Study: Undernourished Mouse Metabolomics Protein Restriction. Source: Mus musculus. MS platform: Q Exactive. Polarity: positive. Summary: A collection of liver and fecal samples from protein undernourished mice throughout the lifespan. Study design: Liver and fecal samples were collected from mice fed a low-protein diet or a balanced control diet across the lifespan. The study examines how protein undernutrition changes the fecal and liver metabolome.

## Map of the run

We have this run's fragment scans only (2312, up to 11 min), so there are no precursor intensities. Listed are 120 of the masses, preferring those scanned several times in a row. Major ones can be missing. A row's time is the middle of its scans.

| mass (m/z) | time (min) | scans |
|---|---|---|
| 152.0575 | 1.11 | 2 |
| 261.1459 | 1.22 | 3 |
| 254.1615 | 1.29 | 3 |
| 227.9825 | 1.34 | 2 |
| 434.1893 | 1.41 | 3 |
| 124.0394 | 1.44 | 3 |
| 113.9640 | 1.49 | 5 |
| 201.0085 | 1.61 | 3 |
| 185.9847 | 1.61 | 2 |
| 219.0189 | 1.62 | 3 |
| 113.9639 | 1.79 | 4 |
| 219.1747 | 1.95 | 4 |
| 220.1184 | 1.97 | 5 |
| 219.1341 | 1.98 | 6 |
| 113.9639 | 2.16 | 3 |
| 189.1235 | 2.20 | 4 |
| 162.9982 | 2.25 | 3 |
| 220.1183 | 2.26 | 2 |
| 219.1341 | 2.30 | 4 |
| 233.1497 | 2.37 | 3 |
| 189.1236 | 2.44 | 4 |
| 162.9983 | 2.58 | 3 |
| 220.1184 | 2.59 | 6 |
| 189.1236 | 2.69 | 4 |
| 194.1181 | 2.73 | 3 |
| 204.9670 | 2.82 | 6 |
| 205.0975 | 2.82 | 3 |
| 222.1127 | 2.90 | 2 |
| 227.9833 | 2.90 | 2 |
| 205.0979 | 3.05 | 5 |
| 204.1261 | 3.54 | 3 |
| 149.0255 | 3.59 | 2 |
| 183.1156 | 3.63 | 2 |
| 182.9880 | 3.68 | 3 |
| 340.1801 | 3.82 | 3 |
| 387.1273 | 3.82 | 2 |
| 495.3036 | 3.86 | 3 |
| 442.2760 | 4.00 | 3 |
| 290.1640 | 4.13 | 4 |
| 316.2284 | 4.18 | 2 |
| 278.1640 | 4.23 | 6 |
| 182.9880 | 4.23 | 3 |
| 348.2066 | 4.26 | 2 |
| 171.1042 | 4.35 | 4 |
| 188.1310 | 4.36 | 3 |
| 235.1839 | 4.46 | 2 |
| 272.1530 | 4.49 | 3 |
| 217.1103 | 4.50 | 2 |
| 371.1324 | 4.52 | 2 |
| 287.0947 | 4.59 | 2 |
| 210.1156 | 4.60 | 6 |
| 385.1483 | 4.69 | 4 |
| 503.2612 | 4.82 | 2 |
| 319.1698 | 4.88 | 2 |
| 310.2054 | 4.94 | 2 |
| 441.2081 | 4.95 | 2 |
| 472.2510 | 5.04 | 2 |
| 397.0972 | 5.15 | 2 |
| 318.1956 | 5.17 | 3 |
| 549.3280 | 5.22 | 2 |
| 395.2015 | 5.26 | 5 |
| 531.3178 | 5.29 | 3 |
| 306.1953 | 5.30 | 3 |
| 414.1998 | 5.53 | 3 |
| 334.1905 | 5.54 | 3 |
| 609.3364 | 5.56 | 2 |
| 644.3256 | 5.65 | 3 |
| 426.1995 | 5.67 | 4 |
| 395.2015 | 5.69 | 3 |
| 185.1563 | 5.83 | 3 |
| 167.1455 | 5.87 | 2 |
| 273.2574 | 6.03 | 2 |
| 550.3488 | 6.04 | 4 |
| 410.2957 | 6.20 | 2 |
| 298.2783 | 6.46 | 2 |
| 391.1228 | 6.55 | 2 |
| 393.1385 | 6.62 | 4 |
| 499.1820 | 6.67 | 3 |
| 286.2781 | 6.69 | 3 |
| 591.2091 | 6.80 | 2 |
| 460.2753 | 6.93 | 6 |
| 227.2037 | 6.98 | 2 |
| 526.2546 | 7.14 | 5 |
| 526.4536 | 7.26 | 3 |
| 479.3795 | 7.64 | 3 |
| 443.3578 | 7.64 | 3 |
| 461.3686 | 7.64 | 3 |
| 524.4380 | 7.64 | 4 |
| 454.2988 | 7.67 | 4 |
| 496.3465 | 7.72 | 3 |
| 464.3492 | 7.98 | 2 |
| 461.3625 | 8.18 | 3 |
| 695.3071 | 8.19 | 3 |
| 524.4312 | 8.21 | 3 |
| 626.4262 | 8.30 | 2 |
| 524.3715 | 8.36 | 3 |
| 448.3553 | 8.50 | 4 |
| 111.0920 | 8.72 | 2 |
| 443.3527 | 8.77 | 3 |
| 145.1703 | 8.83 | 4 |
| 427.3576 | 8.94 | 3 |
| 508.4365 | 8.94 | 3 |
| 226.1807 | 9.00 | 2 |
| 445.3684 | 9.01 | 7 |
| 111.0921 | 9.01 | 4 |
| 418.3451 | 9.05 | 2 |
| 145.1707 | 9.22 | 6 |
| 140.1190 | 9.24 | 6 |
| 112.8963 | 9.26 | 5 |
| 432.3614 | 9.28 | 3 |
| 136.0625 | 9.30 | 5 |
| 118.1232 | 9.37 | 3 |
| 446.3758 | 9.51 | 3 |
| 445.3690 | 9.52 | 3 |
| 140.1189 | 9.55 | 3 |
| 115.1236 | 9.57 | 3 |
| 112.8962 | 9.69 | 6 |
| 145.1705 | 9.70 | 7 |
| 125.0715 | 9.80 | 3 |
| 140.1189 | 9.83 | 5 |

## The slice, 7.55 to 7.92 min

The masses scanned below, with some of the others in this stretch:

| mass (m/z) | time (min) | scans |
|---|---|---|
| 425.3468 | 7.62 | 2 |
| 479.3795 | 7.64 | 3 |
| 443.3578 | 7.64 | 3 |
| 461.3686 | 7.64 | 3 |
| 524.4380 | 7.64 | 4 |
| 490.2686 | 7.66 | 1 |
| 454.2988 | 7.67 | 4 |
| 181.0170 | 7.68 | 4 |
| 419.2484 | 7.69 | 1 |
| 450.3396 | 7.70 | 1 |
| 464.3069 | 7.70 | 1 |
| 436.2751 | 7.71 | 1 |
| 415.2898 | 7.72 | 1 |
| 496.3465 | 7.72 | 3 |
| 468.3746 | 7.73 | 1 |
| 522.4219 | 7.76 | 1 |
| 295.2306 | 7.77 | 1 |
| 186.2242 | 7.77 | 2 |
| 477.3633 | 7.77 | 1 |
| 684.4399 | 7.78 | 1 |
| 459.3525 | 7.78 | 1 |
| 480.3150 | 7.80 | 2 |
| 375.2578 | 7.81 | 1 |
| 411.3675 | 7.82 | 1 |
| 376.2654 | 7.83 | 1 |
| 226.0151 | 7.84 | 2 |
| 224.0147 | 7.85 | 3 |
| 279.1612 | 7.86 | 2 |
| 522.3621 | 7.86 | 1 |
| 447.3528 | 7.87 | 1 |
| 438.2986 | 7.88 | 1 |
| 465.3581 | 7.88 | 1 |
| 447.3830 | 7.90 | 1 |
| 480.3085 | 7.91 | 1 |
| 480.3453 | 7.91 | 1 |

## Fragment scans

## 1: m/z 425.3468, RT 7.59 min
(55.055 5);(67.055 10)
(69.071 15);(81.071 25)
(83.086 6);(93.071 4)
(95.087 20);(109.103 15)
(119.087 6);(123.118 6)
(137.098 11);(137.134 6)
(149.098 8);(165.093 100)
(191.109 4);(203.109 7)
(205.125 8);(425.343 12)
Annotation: Tentative composition C29H45O2+. A better scan would help confirm this.
Ranked candidates:
alpha-Tocotrienol, CC(C)=CCCC(C)=CCCC(C)=CCCC1(C)CCc2c(C)c(O)c(C)c(C)c2O1 as [M+H]+ 36%
C=C(CCC=C(C)CCC=C(C)CCC=C(C)C)CCc1c(C)c(O)c(C)c(C)c1O as [M+H]+ 5%
CC(C)=CCCC(C)=CCCC(C)=CCCC(C)(O)CCc1c(C)c(O)c(C)c(C)c1O as [M+H-H2O]+ 4%
C=CC(=C(C)CCC=C(C)CCCC(C)C)C1(C)CCc2c(C)c(O)c(C)c(C)c2O1 as [M+H]+ 3%
CC(C)=CCCC(C)=CCCC(C)=CCCC(C)(O)CCc1c(C)c(C)c(O)c(O)c1C as [M+H-H2O]+ 3%
none of these 49%
Fragment ions:
55.055 = C4H7+
67.055 = C5H7+
69.071 = C5H9+
81.071 = C6H9+
83.086 = C6H11+
93.071 = C7H9+
95.087 = C7H11+
109.103 = C8H13+
119.087 = C9H11+
123.118 = C9H15+
137.098 = C9H13O+
137.134 = C10H17+
149.098 = C10H13O+
165.093 = C10H13O2+
191.109 = C12H15O2+
203.109 = C13H15O2+
205.125 = C13H17O2+
425.343 = C29H45O2+ (precursor)

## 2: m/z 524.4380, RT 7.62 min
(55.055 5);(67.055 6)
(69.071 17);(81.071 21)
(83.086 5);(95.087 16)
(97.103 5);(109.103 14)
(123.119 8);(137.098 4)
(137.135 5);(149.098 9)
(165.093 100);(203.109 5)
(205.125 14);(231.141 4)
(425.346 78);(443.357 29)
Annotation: Tentative composition C31H58NO5+. A better scan would help confirm this.
Fragment ions:
55.055 = C4H7+
67.055 = C5H7+
69.071 = C5H9+
81.071 = C6H9+
83.086 = C6H11+
95.087 = C7H11+
97.103 = C7H13+
109.103 = C8H13+
123.119 = C9H15+
137.135 = C10H17+
149.098 = C10H13O+
165.093 = C10H13O2+
203.109 = C13H15O2+
425.346 = C29H45O2+
443.357 = C29H47O3+

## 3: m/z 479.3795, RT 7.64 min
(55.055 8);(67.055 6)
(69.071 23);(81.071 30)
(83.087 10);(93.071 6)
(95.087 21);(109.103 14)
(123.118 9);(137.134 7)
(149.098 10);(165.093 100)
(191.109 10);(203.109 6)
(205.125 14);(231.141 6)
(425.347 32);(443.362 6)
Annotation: The ion is C29H51O5+. Another ion of the same compound would help confirm this.
Fragment ions:
55.055 = C4H7+
67.055 = C5H7+
69.071 = C5H9+
81.071 = C6H9+
83.087 = C6H11+
93.071 = C7H9+
95.087 = C7H11+
109.103 = C8H13+
123.118 = C9H15+
137.134 = C10H17+
149.098 = C10H13O+
165.093 = C10H13O2+
191.109 = C12H15O2+
203.109 = C13H15O2+
205.125 = C13H17O2+
231.141 = C15H19O2+
425.347 = C29H45O2+ (loss of 3 H2O)

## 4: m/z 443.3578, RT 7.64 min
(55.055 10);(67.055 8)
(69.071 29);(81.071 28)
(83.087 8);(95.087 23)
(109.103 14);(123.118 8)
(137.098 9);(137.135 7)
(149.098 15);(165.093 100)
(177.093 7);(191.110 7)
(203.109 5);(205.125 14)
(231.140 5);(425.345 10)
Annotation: The ion is C29H47O3+. Likely class: Prenol lipids. A better scan would help confirm this.
Fragment ions:
55.055 = C4H7+
67.055 = C5H7+
69.071 = C5H9+
81.071 = C6H9+
83.087 = C6H11+
95.087 = C7H11+
109.103 = C8H13+
123.118 = C9H15+
137.098 = C9H13O+
149.098 = C10H13O+
165.093 = C10H13O2+
177.093 = C11H13O2+
203.109 = C13H15O2+
205.125 = C13H17O2+
231.140 = C15H19O2+
425.345 = C29H45O2+ (loss of H2O)

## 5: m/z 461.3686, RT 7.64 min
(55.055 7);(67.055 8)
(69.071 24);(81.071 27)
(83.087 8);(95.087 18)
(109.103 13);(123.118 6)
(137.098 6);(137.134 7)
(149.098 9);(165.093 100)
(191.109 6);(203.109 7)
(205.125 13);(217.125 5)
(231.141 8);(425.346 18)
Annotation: The ion is C29H49O4+. Likely class: Prenol lipids. A better scan would help confirm this.
Ranked candidates for C29H48O4 [M+H]+:
13'-carboxy-alpha-tocopherol, Cc1c(C)c2c(c(C)c1O)CCC(C)(CCCC(C)CCCC(C)CCCC(C)C(=O)O)O2 26%
none of these 74%
Fragment ions:
55.055 = C4H7+
67.055 = C5H7+
69.071 = C5H9+
81.071 = C6H9+
83.087 = C6H11+
95.087 = C7H11+
109.103 = C8H13+
123.118 = C9H15+
137.098 = C9H13O+
137.134 = C10H17+
149.098 = C10H13O+
165.093 = C10H13O2+
191.109 = C12H15O2+
203.109 = C13H15O2+
217.125 = C14H17O2+
231.141 = C15H19O2+
425.346 = C29H45O2+ (loss of 2 H2O)

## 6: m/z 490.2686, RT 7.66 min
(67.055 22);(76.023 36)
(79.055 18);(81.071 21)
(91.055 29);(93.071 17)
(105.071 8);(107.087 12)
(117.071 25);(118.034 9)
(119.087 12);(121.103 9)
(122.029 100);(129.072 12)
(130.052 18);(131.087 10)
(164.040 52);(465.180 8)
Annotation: Low-mass fragments fit 121.103 C9H13+, 107.087 C8H11+, 93.071 C7H9+, 81.071 C6H9+, 79.055 C6H7+, 67.055 C5H7+. No formula scored well. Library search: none.

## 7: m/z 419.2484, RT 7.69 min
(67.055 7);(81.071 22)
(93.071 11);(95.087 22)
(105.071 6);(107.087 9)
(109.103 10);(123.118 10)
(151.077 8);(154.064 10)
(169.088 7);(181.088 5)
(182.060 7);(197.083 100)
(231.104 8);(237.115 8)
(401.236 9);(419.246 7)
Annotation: C24H35O6+; most likely C24H34O6 as [M+H]+. No structure assigned. Likely class: Prenol lipids. A better scan would help confirm this.
Ranked candidates for C24H34O6 [M+H]+:
COC1=C(OC)C(=O)C(CC=C(C)CCC=C(C)CCCC(C)C(=O)O)=C(C)C1=O (in silico) 10%
none of these 90%
Fragment ions:
67.055 = C5H7+
81.071 = C6H9+
93.071 = C7H9+
95.087 = C7H11+
105.071 = C8H9+
107.087 = C8H11+
109.103 = C8H13+
123.118 = C9H15+
151.077 = C9H11O2+
181.088 = C10H13O3+
197.083 = C10H13O4+
231.104 = C14H15O3+
237.115 = C13H17O4+
401.236 = C24H33O5+ (loss of H2O)
419.246 = C24H35O6+ (precursor)

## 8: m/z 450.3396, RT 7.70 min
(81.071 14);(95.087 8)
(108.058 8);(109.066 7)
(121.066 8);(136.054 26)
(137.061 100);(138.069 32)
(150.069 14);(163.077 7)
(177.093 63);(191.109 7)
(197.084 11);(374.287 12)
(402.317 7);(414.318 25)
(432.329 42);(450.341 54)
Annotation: Losses from the precursor: H2O to 432.329, 2 H2O to 414.318. Ranked ion formulas (unconfirmed): C30H44NO2+ 0.57; C23H48NO7+ 0.42. Assuming C30H44NO2+: assigned product ions: 432.329 C30H42NO+, 414.318 C30H40N+, 402.317 C29H40N+, 374.287 C27H36N+, 191.109 C12H15O2+, 177.093 C11H13O2+, 163.077 C10H11O2+, 137.061 C8H9O2+, 121.066 C8H9O+, 109.066 C7H9O+, 95.087 C7H11+, 81.071 C6H9+. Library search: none.

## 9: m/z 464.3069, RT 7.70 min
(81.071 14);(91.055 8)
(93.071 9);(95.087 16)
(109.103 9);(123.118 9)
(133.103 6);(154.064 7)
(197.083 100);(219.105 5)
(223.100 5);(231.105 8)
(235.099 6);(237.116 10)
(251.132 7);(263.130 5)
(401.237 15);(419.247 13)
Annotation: Tentative composition C26H42NO6+. A better scan would help confirm this.
Fragment ions:
81.071 = C6H9+
91.055 = C7H7+
93.071 = C7H9+
95.087 = C7H11+
109.103 = C8H13+
123.118 = C9H15+
133.103 = C10H13+
154.064 = C11H8N+
263.130 = C15H19O4+
401.237 = C24H33O5+
419.247 = C24H35O6+ (loss of C2H7N)

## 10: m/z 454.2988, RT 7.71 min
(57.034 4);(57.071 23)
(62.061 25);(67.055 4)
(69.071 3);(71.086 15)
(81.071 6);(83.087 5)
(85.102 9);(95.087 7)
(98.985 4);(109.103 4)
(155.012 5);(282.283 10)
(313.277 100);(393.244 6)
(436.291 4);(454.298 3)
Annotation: Probably LPE 16:0, C21H44NO7P, as [M+H]+. A better scan would help confirm this.
Fragment ions:
57.034 = C3H5O+
57.071 = C4H9+
62.061 = C2H8NO+
67.055 = C5H7+
71.086 = C5H11+
81.071 = C6H9+
83.087 = C6H11+
85.102 = C6H13+
95.087 = C7H11+
98.985 = H4O4P+
282.283 = C18H36NO+
313.277 = C19H37O3+
393.244 = C19H38O6P+ (loss of C2H7NO)
454.298 = C21H45NO7P+ (precursor)

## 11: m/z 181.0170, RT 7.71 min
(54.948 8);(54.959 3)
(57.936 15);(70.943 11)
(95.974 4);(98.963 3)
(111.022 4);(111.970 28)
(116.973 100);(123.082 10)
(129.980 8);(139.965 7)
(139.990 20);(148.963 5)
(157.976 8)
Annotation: Reads as inorganic or metal-containing ion.

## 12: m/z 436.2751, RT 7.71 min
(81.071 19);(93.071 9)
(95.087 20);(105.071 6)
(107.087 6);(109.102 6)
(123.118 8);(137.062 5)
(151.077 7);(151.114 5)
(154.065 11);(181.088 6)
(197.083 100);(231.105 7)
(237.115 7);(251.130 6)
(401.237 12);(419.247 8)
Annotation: Elutes with scan 7, and together they fit one molecule, C24H34O6, as [M+H]+ there and [M+NH4]+ here. The ion is then C24H38NO6+.
Fragment ions:
81.071 = C6H9+
93.071 = C7H9+
95.087 = C7H11+
105.071 = C8H9+
107.087 = C8H11+
109.102 = C8H13+
123.118 = C9H15+
137.062 = C8H9O2+
151.077 = C9H11O2+
151.114 = C10H15O+
154.065 = C11H8N+
251.130 = C14H19O4+
401.237 = C24H33O5+ (loss of H2O + NH3)
419.247 = C24H35O6+ (loss of NH3)

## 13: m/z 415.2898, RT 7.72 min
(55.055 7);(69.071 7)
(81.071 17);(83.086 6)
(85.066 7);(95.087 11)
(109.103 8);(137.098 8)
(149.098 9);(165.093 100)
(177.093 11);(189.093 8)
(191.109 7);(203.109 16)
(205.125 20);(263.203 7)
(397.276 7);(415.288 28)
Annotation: Tentative composition C26H39O4+. A better scan would help confirm this.
Ranked candidates for C26H38O4 [M+H]+:
11'-Carboxy-alpha-tocotrienol, CC(=CCCC1(C)CCc2c(C)c(O)c(C)c(C)c2O1)CCC=C(C)CCC(=O)O 19%
none of these 81%
Fragment ions:
55.055 = C4H7+
69.071 = C5H9+
81.071 = C6H9+
83.086 = C6H11+
85.066 = C5H9O+
95.087 = C7H11+
109.103 = C8H13+
137.098 = C9H13O+
149.098 = C10H13O+
165.093 = C10H13O2+
177.093 = C11H13O2+
189.093 = C12H13O2+
203.109 = C13H15O2+
205.125 = C13H17O2+
263.203 = C17H27O2+
397.276 = C26H37O3+ (loss of H2O)
415.288 = C26H39O4+ (precursor)

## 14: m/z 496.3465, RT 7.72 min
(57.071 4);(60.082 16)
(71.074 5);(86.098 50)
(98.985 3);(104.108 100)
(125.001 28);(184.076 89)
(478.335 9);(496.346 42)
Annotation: The ion is C24H51NO7P+. Likely class: Glycerophospholipids.
Fragment ions:
57.071 = C4H9+
60.082 = C3H10N+
86.098 = C5H12N+
104.108 = C5H14NO+
125.001 = C2H6O4P+
478.335 = C24H49NO6P+ (loss of H2O)
496.346 = C24H51NO7P+ (precursor)

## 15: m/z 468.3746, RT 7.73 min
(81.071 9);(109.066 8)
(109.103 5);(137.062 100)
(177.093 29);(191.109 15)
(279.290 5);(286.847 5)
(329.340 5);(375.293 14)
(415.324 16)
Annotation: Tentative composition C27H50NO5+. A better scan would help confirm this.
Fragment ions:
81.071 = C6H9+
109.066 = C7H9O+
109.103 = C8H13+
137.062 = C8H9O2+
177.093 = C11H13O2+
191.109 = C12H15O2+
329.340 = C21H45O2+
375.293 = C24H39O3+
415.324 = C27H43O3+ (loss of 2 H2O + NH3)

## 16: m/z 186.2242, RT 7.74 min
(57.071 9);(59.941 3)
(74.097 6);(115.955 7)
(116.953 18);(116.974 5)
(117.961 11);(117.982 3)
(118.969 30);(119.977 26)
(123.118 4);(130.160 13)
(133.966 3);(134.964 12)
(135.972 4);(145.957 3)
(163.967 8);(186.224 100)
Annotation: The ion is C12H28N+.

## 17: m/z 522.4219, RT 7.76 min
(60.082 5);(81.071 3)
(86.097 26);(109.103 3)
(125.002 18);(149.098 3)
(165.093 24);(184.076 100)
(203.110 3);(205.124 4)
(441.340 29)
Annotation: Low-mass fragments fit 86.097 C5H12N+, 60.082 C3H10N+. No formula scored well. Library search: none.

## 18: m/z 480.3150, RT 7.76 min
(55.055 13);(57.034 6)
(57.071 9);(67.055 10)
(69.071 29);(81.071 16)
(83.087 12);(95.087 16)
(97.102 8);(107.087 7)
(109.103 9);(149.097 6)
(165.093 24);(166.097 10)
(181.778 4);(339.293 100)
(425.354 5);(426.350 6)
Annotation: A weak lead: LPE 18:1, C23H46NO7P, [M+H]+. A better scan would help confirm this.
Fragment ions:
55.055 = C4H7+
57.034 = C3H5O+
57.071 = C4H9+
67.055 = C5H7+
69.071 = C5H9+
81.071 = C6H9+
83.087 = C6H11+
95.087 = C7H11+
97.102 = C7H13+
107.087 = C8H11+
109.103 = C8H13+
149.097 = C10H13O+
339.293 = C21H39O3+

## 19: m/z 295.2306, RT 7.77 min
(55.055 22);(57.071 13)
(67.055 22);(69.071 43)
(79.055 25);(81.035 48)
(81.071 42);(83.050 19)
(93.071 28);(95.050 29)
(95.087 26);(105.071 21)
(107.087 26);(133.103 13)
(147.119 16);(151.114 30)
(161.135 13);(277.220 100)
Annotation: C18H31O3+; most likely C18H30O3 as [M+H]+. No structure assigned. Likely class: Fatty Acyls. A better scan would help confirm this.
Fragment ions:
55.055 = C4H7+
57.071 = C4H9+
67.055 = C5H7+
69.071 = C5H9+
79.055 = C6H7+
81.035 = C5H5O+
81.071 = C6H9+
83.050 = C5H7O+
93.071 = C7H9+
95.050 = C6H7O+
95.087 = C7H11+
105.071 = C8H9+
107.087 = C8H11+
133.103 = C10H13+
147.119 = C11H15+
277.220 = C18H29O2+ (loss of H2O)

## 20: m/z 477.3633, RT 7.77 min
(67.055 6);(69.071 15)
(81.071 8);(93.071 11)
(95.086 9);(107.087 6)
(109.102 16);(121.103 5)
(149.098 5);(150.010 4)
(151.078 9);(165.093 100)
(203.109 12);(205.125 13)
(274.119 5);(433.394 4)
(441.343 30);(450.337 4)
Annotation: C29H49O5+; most likely C29H48O5 as [M+H]+. No structure assigned. Likely class: Prenol lipids.
Fragment ions:
67.055 = C5H7+
69.071 = C5H9+
81.071 = C6H9+
93.071 = C7H9+
95.086 = C7H11+
107.087 = C8H11+
109.102 = C8H13+
121.103 = C9H13+
149.098 = C10H13O+
165.093 = C10H13O2+
203.109 = C13H15O2+

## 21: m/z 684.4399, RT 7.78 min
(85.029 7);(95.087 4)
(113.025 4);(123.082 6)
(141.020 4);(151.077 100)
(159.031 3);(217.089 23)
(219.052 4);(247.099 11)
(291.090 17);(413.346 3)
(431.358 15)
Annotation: Low-mass fragments fit 123.082 C8H11O+, 85.029 C4H5O2+. No formula scored well. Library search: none.

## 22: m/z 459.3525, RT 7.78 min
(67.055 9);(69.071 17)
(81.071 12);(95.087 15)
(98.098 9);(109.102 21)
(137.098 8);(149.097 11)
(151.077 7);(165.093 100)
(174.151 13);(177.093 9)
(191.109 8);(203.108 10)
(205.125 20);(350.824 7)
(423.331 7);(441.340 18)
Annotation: Elutes with scan 20, and together they fit one molecule, C29H48O5, as [M+H]+ there and [M+H-H2O]+ here. So this ion is probably C29H47O4+.

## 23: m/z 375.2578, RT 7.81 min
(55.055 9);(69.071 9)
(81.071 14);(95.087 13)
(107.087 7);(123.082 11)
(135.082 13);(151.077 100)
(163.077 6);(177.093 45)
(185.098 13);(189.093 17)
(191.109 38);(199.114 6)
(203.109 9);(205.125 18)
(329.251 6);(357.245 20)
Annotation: C23H35O4+; most likely C23H34O4 as [M+H]+. No structure assigned.
Ranked candidates for C23H34O4 [M+H]+:
CC(=CCCC1(C)CCc2cc(O)c(C)c(C)c2O1)CCCC(C)C(=O)O 25%
none of these 75%
Fragment ions:
55.055 = C4H7+
69.071 = C5H9+
81.071 = C6H9+
95.087 = C7H11+
107.087 = C8H11+
123.082 = C8H11O+
135.082 = C9H11O+
151.077 = C9H11O2+
163.077 = C10H11O2+
177.093 = C11H13O2+
185.098 = C13H13O+
189.093 = C12H13O2+
191.109 = C12H15O2+
199.114 = C14H15O+
203.109 = C13H15O2+
329.251 = C22H33O2+ (loss of CH2O2)
357.245 = C23H33O3+ (loss of H2O)

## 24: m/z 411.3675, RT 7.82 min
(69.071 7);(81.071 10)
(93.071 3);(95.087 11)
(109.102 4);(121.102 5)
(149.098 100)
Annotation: Low-mass fragments fit 121.102 C9H13+, 95.087 C7H11+, 81.071 C6H9+, 69.071 C5H9+. Ranked ion formulas (unconfirmed): C29H47O+ 0.40. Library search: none.

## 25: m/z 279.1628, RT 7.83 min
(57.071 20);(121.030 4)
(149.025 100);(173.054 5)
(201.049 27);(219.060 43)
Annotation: [M+H]+ of C16H22O4; probably Dibutyl phthalate, CCCCOC(=O)c1ccccc1C(=O)OCCCC or a near isomer. Likely class: Benzene and substituted derivatives.
Fragment ions:
57.071 = C4H9+
121.030 = C7H5O2+
149.025 = C8H5O3+

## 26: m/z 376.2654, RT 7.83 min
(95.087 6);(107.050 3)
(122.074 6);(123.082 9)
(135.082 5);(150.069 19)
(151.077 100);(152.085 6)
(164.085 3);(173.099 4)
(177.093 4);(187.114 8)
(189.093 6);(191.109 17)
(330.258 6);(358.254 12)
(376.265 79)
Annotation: Losses from the precursor: H2O to 358.254. Low-mass fragments fit 123.082 C8H11O+, 95.087 C7H11+. No formula scored well. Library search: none.

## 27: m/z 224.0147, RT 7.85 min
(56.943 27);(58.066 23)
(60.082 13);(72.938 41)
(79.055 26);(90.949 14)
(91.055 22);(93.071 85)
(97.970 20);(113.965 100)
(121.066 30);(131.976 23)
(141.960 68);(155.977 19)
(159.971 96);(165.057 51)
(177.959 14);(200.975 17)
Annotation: Reads as inorganic or metal-containing ion. A better scan would help confirm this.

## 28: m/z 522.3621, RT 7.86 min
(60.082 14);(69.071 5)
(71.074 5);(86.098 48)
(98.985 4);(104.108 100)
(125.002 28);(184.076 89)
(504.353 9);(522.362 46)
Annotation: Tentative composition C26H53NO7P+. A better scan would help confirm this.
Fragment ions:
60.082 = C3H10N+
69.071 = C5H9+
86.098 = C5H12N+
104.108 = C5H14NO+
125.002 = C2H6O4P+
522.362 = C26H53NO7P+ (precursor)

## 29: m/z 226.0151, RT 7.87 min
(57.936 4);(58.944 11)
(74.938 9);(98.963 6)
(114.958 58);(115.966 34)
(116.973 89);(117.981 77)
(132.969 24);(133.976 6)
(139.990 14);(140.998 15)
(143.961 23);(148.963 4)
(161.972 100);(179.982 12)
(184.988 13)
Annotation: Reads as inorganic or metal-containing ion.

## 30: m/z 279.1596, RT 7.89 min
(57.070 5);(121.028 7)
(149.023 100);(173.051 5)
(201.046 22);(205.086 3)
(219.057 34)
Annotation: [M+H]+ of C16H22O4; probably Dibutyl phthalate, CCCCOC(=O)c1ccccc1C(=O)OCCCC or a near isomer. Likely class: Benzene and substituted derivatives.
Fragment ions:
57.070 = C4H9+
121.028 = C7H5O2+
149.023 = C8H5O3+

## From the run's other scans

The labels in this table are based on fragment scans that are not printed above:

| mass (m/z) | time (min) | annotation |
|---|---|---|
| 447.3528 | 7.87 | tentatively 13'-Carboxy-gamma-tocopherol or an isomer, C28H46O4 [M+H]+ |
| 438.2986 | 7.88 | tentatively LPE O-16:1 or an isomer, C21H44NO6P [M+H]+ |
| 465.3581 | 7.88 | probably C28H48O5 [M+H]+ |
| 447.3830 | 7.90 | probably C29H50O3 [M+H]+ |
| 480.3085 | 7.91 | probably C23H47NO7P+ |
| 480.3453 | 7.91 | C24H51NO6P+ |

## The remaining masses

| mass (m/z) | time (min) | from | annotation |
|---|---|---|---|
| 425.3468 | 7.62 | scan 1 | tentatively C29H45O2+ |
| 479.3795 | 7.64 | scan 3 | probably C29H51O5+ |
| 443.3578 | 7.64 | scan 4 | probably C29H47O3+ |
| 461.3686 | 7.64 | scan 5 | probably C29H49O4+ |
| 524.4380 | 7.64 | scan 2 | tentatively C31H58NO5+ |
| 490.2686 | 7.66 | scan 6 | unlabelled |
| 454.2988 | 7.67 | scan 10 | likely LPE 16:0, C21H44NO7P [M+H]+ |
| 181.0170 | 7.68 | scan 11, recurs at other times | probably an inorganic or metal-containing ion (perhaps background, or a peak's tail) |
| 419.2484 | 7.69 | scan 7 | probably C24H34O6 [M+H]+ |
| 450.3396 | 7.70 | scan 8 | unlabelled |
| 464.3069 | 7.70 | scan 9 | tentatively C26H42NO6+ |
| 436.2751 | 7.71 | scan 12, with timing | probably [M+NH4]+ of the molecule that gives 419.2484 (C24H34O6) |
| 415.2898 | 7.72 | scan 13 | tentatively C26H39O4+ |
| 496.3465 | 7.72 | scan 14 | C24H51NO7P+ |
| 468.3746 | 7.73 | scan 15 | tentatively C27H50NO5+ |
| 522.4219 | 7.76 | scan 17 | unlabelled |
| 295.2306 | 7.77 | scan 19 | probably C18H30O3 [M+H]+ |
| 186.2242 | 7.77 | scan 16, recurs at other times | probably C12H28N+ (perhaps background, or a peak's tail) |
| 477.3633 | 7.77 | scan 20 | probably C29H48O5 [M+H]+ |
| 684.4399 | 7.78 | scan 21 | unlabelled |
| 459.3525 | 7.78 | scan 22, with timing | probably [M+H-H2O]+ of the molecule that gives 477.3633 (C29H48O5) |
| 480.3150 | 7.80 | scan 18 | tentatively LPE 18:1, C23H46NO7P [M+H]+ |
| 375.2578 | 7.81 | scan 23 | probably C23H34O4 [M+H]+ |
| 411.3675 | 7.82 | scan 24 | unlabelled |
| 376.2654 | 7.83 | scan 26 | unlabelled |
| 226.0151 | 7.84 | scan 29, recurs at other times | probably an inorganic or metal-containing ion (perhaps background, or a peak's tail) |
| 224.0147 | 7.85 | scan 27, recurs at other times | probably an inorganic or metal-containing ion (perhaps background, or a peak's tail) |
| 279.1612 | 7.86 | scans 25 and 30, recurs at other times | likely Dibutyl phthalate or an isomer, C16H22O4 [M+H]+, usually a lab contaminant (perhaps background, or a peak's tail) |
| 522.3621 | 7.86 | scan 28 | tentatively C26H53NO7P+ |

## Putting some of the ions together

- At 7.69 min, 2 masses probably come from one molecule, C24H34O6: 419.2484 [M+H]+ and 436.2751 [M+NH4]+.
- At 7.77 min, 2 masses probably come from one molecule, C29H48O5: 477.3633 [M+H]+ and 459.3525 [M+H-H2O]+.